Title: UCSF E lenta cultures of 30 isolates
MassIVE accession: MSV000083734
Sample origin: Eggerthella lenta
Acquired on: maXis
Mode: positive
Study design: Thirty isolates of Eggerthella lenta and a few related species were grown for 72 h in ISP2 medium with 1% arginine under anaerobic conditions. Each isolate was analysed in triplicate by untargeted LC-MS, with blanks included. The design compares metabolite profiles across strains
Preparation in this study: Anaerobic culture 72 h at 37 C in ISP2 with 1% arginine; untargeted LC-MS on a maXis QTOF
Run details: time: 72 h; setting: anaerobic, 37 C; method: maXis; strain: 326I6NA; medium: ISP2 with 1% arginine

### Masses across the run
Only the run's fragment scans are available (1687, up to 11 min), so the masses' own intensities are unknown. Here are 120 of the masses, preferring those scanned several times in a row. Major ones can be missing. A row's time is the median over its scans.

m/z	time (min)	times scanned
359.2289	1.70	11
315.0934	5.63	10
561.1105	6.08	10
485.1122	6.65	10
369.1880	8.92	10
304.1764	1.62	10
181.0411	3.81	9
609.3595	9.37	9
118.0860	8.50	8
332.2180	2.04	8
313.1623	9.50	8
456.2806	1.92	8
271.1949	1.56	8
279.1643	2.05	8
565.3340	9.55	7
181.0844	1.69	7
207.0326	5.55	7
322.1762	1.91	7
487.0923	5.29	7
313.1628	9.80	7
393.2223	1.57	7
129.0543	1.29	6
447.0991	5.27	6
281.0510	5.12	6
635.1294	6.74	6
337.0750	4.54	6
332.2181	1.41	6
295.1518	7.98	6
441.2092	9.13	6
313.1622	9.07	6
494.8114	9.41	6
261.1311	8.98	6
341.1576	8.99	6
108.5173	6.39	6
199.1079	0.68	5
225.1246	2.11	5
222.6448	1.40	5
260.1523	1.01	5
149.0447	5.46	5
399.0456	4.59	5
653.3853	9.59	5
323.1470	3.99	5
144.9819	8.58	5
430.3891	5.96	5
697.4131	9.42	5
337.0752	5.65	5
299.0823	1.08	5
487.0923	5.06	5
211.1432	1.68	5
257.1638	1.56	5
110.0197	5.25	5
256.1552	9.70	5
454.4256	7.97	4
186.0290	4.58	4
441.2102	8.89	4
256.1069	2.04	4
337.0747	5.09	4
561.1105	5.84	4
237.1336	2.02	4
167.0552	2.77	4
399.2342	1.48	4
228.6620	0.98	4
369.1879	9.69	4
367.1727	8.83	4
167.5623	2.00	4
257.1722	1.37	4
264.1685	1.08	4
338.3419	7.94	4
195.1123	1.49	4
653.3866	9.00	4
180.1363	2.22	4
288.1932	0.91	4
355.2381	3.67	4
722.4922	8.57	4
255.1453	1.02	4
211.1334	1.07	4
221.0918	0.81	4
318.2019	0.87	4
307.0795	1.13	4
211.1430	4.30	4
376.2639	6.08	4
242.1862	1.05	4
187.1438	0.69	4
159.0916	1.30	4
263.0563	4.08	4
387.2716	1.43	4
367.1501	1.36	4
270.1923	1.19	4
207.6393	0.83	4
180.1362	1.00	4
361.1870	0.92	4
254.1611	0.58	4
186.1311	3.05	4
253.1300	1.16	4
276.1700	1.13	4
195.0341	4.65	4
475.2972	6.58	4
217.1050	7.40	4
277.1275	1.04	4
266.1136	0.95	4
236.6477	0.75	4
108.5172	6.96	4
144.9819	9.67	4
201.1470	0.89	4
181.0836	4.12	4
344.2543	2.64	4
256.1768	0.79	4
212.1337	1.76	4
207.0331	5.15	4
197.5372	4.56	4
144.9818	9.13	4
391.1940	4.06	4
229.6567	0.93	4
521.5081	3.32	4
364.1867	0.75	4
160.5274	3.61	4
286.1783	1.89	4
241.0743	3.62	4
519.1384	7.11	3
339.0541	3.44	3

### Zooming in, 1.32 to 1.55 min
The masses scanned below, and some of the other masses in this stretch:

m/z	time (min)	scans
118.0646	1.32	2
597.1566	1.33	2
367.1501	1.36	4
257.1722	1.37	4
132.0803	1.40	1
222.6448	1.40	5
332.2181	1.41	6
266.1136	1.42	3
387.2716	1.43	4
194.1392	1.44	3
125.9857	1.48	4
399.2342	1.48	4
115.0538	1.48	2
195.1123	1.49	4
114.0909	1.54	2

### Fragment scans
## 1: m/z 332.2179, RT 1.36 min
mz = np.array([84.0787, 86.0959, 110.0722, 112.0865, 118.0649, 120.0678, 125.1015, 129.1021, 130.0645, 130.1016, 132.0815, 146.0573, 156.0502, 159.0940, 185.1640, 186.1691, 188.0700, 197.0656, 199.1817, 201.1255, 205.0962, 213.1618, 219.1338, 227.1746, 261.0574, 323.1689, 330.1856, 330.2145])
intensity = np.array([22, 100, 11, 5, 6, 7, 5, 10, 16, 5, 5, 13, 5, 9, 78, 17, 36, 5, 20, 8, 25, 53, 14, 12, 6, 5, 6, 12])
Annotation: Likely formula C15H29N3O5 ([M+H]+, ion C15H30N3O5+).

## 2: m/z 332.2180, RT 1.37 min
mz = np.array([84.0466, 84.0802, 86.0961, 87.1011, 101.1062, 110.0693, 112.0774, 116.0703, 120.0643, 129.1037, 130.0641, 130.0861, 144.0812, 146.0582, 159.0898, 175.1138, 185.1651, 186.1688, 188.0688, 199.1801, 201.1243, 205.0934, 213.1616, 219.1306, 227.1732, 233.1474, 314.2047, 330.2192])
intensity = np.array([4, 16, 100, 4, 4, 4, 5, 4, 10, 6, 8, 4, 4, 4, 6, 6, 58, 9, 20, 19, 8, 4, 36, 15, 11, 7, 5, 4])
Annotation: Likely formula C15H29N3O5 ([M+H]+, ion C15H30N3O5+). Estimated probability 0.96.
Peak assignments: 201.1243 = C9H17N2O3+ (loss of C6H13NO2) | 199.1801 = C11H23N2O+ (loss of C4H7NO4) | 185.1651 = C10H21N2O+ (loss of C5H9NO4) | 144.0812 = C10H10N+ | 130.0861 = C6H12NO2+ | 86.0961 = C5H12N+ | 84.0802 = C5H10N+
Candidates for C15H29N3O5 [M+H]+, with the chance of each: Ile-Val-Thr, CCC(C)C(N)C(=O)NC(C(=O)NC(C(=O)O)C(C)O)C(C)C, p=26% | Leu-Val-Thr, CC(C)CC(N)C(=O)NC(C(=O)NC(C(=O)O)C(C)O)C(C)C, p=21% | none of these, p=53%

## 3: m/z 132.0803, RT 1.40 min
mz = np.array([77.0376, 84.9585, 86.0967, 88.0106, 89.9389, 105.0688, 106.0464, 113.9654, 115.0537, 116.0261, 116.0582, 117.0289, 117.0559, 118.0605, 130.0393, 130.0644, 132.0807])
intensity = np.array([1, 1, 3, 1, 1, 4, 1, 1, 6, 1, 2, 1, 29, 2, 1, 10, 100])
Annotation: The ion is C9H10N+. A better scan would help confirm this.

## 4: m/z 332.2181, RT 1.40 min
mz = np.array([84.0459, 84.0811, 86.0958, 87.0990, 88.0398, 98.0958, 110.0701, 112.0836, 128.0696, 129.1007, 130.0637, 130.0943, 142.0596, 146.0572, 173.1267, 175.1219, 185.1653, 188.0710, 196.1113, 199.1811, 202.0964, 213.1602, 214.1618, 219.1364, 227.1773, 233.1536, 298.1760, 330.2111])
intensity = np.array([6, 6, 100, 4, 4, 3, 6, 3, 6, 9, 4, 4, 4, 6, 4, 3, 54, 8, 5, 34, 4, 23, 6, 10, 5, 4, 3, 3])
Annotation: Likely formula C15H29N3O5 ([M+H]+, ion C15H30N3O5+). Estimated probability 0.95.
Peak assignments: 227.1773 = C12H23N2O2+ (loss of C3H7NO3) | 213.1602 = C11H21N2O2+ (loss of C4H9NO3) | 199.1811 = C11H23N2O+ (loss of C4H7NO4) | 185.1653 = C10H21N2O+ (loss of C5H9NO4) | 146.0572 = C4H8N3O3+ (loss of C11H22O2) | 86.0958 = C5H12N+ | 84.0811 = C5H10N+
Candidates for C15H29N3O5 [M+H]+, with the chance of each: Ile-Val-Thr, CCC(C)C(N)C(=O)NC(C(=O)NC(C(=O)O)C(C)O)C(C)C, p=26% | Leu-Val-Thr, CC(C)CC(N)C(=O)NC(C(=O)NC(C(=O)O)C(C)O)C(C)C, p=21% | none of these, p=53%

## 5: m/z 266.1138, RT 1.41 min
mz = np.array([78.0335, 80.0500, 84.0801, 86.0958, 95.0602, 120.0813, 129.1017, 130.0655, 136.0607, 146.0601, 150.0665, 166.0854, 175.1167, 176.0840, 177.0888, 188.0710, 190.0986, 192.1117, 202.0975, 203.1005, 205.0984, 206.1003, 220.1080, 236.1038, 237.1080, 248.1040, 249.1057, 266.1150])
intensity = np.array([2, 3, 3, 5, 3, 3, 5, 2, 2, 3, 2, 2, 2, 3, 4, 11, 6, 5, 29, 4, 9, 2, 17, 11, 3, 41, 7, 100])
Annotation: Likely formula C12H15N3O4 ([M+H]+, ion C12H16N3O4+). Estimated probability 0.87.
Peak assignments: 266.1150 = C12H16N3O4+ (precursor) | 248.1040 = C12H14N3O3+ (loss of H2O) | 236.1038 = C11H14N3O3+ (loss of CH2O) | 220.1080 = C11H14N3O2+ (loss of CH2O2) | 205.0984 = C11H13N2O2+ (loss of CH3NO2) | 202.0975 = C11H12N3O+ (loss of CH2O2 + H2O) | 190.0986 = C10H12N3O+ (loss of C2H4O3) | 188.0710 = C11H10NO2+ (loss of CH6N2O2) | 150.0665 = C7H8N3O+ (loss of C5H8O3) | 146.0601 = C9H8NO+ (loss of C3H8N2O3) | 136.0607 = C4H10NO4+ (loss of C8H6N2) | 130.0655 = C9H8N+ (loss of C3H8N2O4) | 129.1017 = C6H13N2O+ (loss of C6H3NO3) | 120.0813 = C8H10N+ (loss of C4H6N2O4) | 95.0602 = C5H7N2+ (loss of C7H9NO4) | 86.0958 = C5H12N+ (loss of C7H4N2O4) | 84.0801 = C5H10N+ (loss of C7H6N2O4) | 80.0500 = C5H6N+ (loss of C7H10N2O4) | 78.0335 = C5H4N+ (loss of C7H12N2O4)

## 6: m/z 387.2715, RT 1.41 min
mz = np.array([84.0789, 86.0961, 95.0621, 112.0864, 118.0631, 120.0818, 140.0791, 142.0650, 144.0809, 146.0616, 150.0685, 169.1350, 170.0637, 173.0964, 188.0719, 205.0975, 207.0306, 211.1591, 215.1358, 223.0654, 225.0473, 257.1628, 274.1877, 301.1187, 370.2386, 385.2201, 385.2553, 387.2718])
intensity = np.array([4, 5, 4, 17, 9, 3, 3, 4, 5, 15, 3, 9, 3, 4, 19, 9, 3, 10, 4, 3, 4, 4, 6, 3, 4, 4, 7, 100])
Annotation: Likely formula C17H34N6O4 ([M+H]+, ion C17H35N6O4+). Estimated probability 0.91. Likely class: Polypeptides.
Peak assignments: 387.2718 = C17H35N6O4+ (precursor) | 274.1877 = C11H24N5O3+ (loss of C6H11NO) | 205.0975 = C11H13N2O2+ | 188.0719 = C11H10NO2+ | 173.0964 = C12H13O+ | 150.0685 = C9H10O2+• | 144.0809 = C10H10N+ | 142.0650 = C10H8N+ | 120.0818 = C8H10N+ | 112.0864 = C5H10N3+ | 86.0961 = C5H12N+

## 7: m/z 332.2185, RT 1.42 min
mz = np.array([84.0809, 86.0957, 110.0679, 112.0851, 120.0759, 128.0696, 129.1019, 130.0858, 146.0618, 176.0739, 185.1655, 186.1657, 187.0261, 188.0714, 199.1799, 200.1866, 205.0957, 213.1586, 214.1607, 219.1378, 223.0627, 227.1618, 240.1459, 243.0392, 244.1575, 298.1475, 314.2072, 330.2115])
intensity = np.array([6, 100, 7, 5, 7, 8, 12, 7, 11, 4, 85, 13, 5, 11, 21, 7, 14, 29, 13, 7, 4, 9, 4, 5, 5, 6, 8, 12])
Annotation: Likely formula C15H29N3O5 ([M+H]+, ion C15H30N3O5+). Estimated probability 0.95.
Peak assignments: 314.2072 = C15H28N3O4+ (loss of H2O) | 219.1378 = C14H19O2+ | 199.1799 = C11H23N2O+ (loss of C4H7NO4) | 185.1655 = C10H21N2O+ (loss of C5H9NO4) | 130.0858 = C6H12NO2+ | 129.1019 = C6H13N2O+ | 86.0957 = C5H12N+ | 84.0809 = C5H10N+

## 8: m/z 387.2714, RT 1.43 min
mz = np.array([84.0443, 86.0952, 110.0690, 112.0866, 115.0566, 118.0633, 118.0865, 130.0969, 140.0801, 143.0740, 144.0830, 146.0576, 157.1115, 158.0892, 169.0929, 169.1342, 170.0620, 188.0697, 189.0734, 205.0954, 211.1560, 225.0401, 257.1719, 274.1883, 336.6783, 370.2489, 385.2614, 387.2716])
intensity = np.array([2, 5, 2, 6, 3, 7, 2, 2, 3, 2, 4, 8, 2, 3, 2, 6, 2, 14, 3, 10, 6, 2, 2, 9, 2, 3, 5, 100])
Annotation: Likely formula C17H34N6O4 ([M+H]+, ion C17H35N6O4+). Estimated probability 0.88.
Peak assignments: 387.2716 = C17H35N6O4+ (precursor) | 274.1883 = C11H24N5O3+ (loss of C6H11NO) | 257.1719 = C10H21N6O2+ (loss of C7H14O2) | 211.1560 = C10H19N4O+ (loss of C7H16N2O3) | 205.0954 = C9H11N5O+• | 169.1342 = C9H17N2O+ | 143.0740 = C10H9N+• | 130.0969 = C5H12N3O+ | 118.0865 = C5H12NO2+ | 112.0866 = C5H10N3+ | 84.0443 = C4H6NO+

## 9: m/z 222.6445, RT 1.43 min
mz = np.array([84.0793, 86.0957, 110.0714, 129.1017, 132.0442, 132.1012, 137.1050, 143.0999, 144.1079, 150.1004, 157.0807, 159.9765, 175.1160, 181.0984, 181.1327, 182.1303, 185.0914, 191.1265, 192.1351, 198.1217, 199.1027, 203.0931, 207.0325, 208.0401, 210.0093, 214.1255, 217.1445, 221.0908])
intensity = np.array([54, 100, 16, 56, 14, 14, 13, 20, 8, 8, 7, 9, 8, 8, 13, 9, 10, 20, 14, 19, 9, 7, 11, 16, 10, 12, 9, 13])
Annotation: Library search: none. Formula: undetermined.

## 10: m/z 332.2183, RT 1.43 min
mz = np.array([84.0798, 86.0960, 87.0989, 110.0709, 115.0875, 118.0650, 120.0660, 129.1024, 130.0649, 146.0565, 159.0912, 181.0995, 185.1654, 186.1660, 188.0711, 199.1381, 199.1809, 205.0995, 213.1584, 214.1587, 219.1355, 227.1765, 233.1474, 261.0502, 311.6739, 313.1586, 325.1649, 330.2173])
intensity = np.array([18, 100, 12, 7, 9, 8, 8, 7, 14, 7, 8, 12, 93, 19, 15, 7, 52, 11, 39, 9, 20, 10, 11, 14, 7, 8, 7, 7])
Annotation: Likely formula C15H29N3O5 ([M+H]+, ion C15H30N3O5+). Estimated probability 0.94. Likely class: Polypeptides.
Peak assignments: 227.1765 = C12H23N2O2+ (loss of C3H7NO3) | 219.1355 = C9H19N2O4+ (loss of C6H11NO) | 199.1809 = C11H23N2O+ (loss of C4H7NO4) | 185.1654 = C10H21N2O+ (loss of C5H9NO4) | 159.0912 = C10H11N2+ | 146.0565 = C4H8N3O3+ (loss of C11H22O2) | 130.0649 = C9H8N+ | 129.1024 = C6H13N2O+ | 120.0660 = C4H10NO3+ | 118.0650 = C8H8N+ | 115.0875 = C5H11N2O+ | 110.0709 = C5H8N3+ | 86.0960 = C5H12N+
Candidates for C15H29N3O5 [M+H]+, with the chance of each: Ile-Val-Thr, CCC(C)C(N)C(=O)NC(C(=O)NC(C(=O)O)C(C)O)C(C)C, p=26% | Leu-Val-Thr, CC(C)CC(N)C(=O)NC(C(=O)NC(C(=O)O)C(C)O)C(C)C, p=21% | none of these, p=53%

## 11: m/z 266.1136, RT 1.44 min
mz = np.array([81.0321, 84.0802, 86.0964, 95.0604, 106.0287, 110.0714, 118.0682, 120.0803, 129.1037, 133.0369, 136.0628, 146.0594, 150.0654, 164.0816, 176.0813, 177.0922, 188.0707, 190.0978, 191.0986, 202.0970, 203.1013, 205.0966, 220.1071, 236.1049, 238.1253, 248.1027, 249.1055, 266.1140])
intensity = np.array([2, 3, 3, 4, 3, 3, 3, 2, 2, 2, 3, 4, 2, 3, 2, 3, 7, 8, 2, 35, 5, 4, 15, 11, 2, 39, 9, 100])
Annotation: Likely formula C12H15N3O4 ([M+H]+, ion C12H16N3O4+). Estimated probability 0.88.
Peak assignments: 266.1140 = C12H16N3O4+ (precursor) | 248.1027 = C12H14N3O3+ (loss of H2O) | 236.1049 = C11H14N3O3+ (loss of CH2O) | 220.1071 = C11H14N3O2+ (loss of CH2O2) | 205.0966 = C11H13N2O2+ (loss of CH3NO2) | 202.0970 = C11H12N3O+ (loss of CH2O2 + H2O) | 190.0978 = C10H12N3O+ (loss of C2H4O3) | 188.0707 = C11H10NO2+ (loss of CH6N2O2) | 177.0922 = C11H13O2+ (loss of CH3N3O2) | 176.0813 = C9H10N3O+ (loss of C3H6O3) | 164.0816 = C8H10N3O+ (loss of C4H6O3) | 146.0594 = C9H8NO+ (loss of C3H8N2O3) | 120.0803 = C8H10N+ (loss of C4H6N2O4) | 110.0714 = C5H8N3+ (loss of C7H8O4) | 106.0287 = C6H4NO+ (loss of C6H12N2O3) | 95.0604 = C5H7N2+ (loss of C7H9NO4) | 86.0964 = C5H12N+ (loss of C7H4N2O4) | 84.0802 = C5H10N+ (loss of C7H6N2O4)

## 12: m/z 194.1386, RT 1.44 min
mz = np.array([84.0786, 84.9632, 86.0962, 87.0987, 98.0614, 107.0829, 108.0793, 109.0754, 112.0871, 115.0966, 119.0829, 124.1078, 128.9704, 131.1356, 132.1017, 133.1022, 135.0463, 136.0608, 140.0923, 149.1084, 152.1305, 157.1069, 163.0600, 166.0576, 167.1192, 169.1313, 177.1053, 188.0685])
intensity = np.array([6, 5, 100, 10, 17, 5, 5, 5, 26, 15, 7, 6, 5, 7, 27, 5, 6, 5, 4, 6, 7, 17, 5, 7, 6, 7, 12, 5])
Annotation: Ion formula probably C8H20NO4+. A better scan would help confirm this. Estimated probability 0.82.
Peak assignments: 136.0608 = C4H10NO4+ (loss of C4H10) | 132.1017 = C6H14NO2+ (loss of C2H6O2) | 86.0962 = C5H12N+ (loss of C3H8O4)

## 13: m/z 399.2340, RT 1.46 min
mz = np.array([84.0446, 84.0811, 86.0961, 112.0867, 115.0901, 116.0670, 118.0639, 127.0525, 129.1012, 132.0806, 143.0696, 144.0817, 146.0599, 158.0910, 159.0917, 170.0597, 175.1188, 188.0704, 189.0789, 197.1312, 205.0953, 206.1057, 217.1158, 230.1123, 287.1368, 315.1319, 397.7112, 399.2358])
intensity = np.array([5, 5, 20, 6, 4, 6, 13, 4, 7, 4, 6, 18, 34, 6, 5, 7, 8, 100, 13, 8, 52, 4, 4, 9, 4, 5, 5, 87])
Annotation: Tentatively Pyroglutamylisoleucylarginine, CCC(C)C(NC(=O)C1CCC(=O)N1)C(=O)NC(CCCN=C(N)N)C(=O)O or a related isomer (C17H30N6O5, [M+H]+). Estimated probability 0.65.
Peak assignments: 399.2358 = C17H31N6O5+ (precursor) | 189.0789 = C11H11NO2+• | 188.0704 = C11H10NO2+ | 175.1188 = C6H15N4O2+ | 170.0597 = C11H8NO+ | 159.0917 = C10H11N2+ | 146.0599 = C9H8NO+ | 144.0817 = C10H10N+ | 132.0806 = C9H10N+ | 112.0867 = C5H10N3+ | 86.0961 = C5H12N+ | 84.0811 = C5H10N+ | 84.0446 = C4H6NO+

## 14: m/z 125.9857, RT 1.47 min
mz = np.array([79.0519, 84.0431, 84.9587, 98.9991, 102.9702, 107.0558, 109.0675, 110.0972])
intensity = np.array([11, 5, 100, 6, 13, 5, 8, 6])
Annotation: Reads as calcium adduct ion (CaC3H4NO2+). Estimated probability 0.89.

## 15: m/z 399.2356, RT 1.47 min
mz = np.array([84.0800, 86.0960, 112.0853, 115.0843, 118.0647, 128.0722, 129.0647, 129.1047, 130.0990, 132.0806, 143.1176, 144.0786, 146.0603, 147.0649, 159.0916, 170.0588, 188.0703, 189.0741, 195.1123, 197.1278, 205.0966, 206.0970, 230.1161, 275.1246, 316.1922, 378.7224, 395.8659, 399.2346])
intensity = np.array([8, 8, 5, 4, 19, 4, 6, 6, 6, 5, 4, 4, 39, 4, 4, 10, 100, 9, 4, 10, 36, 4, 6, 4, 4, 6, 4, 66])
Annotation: Tentatively Pyroglutamylisoleucylarginine, CCC(C)C(NC(=O)C1CCC(=O)N1)C(=O)NC(CCCN=C(N)N)C(=O)O or a related isomer (C17H30N6O5, [M+H]+). Estimated probability 0.64.
Peak assignments: 399.2346 = C17H31N6O5+ (precursor) | 205.0966 = C11H13N2O2+ (loss of C6H18N4O3) | 188.0703 = C11H10NO2+ | 170.0588 = C9H6N4+• | 159.0916 = C10H11N2+ | 146.0603 = C9H8NO+ | 143.1176 = C7H15N2O+ | 132.0806 = C9H10N+ | 118.0647 = C8H8N+ | 86.0960 = C5H12N+ | 84.0800 = C5H10N+

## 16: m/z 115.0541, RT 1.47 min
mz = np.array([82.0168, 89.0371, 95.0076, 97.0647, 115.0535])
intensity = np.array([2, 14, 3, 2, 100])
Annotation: Ion formula probably C9H7+. A better scan would help confirm this.

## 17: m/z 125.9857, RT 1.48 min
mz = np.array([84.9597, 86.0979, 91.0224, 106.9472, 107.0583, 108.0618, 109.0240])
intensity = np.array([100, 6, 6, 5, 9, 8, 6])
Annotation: Reads as calcium adduct ion (CaC3H4NO2+). A better scan would help confirm this. Estimated probability 0.88.

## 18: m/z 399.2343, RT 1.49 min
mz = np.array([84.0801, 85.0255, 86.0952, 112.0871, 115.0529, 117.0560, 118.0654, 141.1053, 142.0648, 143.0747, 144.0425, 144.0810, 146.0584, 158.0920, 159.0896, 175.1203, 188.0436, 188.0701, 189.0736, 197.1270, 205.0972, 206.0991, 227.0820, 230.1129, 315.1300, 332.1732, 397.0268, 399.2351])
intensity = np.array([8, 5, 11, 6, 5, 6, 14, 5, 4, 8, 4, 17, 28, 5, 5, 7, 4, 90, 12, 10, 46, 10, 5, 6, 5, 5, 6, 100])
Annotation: Tentatively Pyroglutamylisoleucylarginine, CCC(C)C(NC(=O)C1CCC(=O)N1)C(=O)NC(CCCN=C(N)N)C(=O)O or a related isomer (C17H30N6O5, [M+H]+). Estimated probability 0.64.
Peak assignments: 399.2351 = C17H31N6O5+ (precursor) | 332.1732 = C16H22N5O3+ | 205.0972 = C11H13N2O2+ (loss of C6H18N4O3) | 197.1270 = C8H15N5O+• | 188.0701 = C11H10NO2+ | 158.0920 = C6H12N3O2+ | 144.0810 = C10H10N+ | 142.0648 = C10H8N+ | 118.0654 = C8H8N+ | 112.0871 = C5H10N3+ | 84.0801 = C5H10N+

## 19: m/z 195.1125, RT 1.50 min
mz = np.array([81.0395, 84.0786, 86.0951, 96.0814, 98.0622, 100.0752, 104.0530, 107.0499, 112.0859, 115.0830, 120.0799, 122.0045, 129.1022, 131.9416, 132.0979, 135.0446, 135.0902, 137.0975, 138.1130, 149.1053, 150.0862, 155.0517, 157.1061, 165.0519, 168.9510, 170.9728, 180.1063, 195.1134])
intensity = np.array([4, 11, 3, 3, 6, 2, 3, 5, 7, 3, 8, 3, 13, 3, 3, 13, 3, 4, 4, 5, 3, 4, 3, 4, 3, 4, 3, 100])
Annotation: The ion is C10H15N2O2+. A better scan would help confirm this.

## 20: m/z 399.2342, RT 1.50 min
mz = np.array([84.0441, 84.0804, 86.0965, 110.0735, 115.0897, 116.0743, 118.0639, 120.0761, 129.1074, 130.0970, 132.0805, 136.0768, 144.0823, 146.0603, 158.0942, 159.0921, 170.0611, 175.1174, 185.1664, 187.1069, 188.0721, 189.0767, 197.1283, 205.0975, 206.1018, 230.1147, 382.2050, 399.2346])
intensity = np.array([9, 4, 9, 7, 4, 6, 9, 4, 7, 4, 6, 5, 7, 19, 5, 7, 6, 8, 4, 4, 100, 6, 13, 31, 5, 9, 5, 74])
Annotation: Tentatively Pyroglutamylisoleucylarginine, CCC(C)C(NC(=O)C1CCC(=O)N1)C(=O)NC(CCCN=C(N)N)C(=O)O or a related isomer (C17H30N6O5, [M+H]+). Estimated probability 0.65.
Peak assignments: 399.2346 = C17H31N6O5+ (precursor) | 230.1147 = C9H16N3O4+ (loss of C8H15N3O) | 205.0975 = C11H13N2O2+ (loss of C6H18N4O3) | 197.1283 = C10H17N2O2+ | 188.0721 = C11H10NO2+ | 170.0611 = C11H8NO+ | 159.0921 = C10H11N2+ | 146.0603 = C9H8NO+ | 136.0768 = C8H10NO+ | 132.0805 = C9H10N+ | 130.0970 = C5H12N3O+ | 120.0761 = C3H10N3O2+ | 86.0965 = C5H12N+ | 84.0804 = C5H10N+ | 84.0441 = C4H6NO+

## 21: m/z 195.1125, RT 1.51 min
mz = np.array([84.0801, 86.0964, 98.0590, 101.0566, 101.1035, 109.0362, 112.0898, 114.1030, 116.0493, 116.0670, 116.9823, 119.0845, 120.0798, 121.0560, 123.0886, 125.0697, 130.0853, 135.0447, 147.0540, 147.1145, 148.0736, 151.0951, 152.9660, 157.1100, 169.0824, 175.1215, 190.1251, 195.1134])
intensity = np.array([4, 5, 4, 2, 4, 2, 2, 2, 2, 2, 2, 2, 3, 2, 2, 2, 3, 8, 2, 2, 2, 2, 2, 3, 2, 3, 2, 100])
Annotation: Ion formula probably C10H15N2O2+. A better scan would help confirm this.

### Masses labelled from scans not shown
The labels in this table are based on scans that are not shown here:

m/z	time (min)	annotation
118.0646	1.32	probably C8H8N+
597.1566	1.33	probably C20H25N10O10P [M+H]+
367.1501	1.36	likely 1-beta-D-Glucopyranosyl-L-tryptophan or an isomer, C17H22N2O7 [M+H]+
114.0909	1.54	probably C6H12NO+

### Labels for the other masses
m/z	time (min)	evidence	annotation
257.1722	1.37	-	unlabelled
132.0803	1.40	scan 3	probably C9H10N+
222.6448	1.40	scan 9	unlabelled
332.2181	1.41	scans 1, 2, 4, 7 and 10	probably C15H29N3O5 [M+H]+
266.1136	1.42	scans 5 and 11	probably C12H15N3O4 [M+H]+
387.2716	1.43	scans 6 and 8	probably C17H34N6O4 [M+H]+
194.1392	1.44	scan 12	tentatively C8H20NO4+
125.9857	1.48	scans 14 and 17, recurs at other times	probably a calcium adduct ion (perhaps background, or a peak's tail)
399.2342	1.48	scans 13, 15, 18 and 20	tentatively Pyroglutamylisoleucylarginine or an isomer, C17H30N6O5 [M+H]+
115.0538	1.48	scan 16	tentatively C9H7+
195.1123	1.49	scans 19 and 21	probably C10H15N2O2+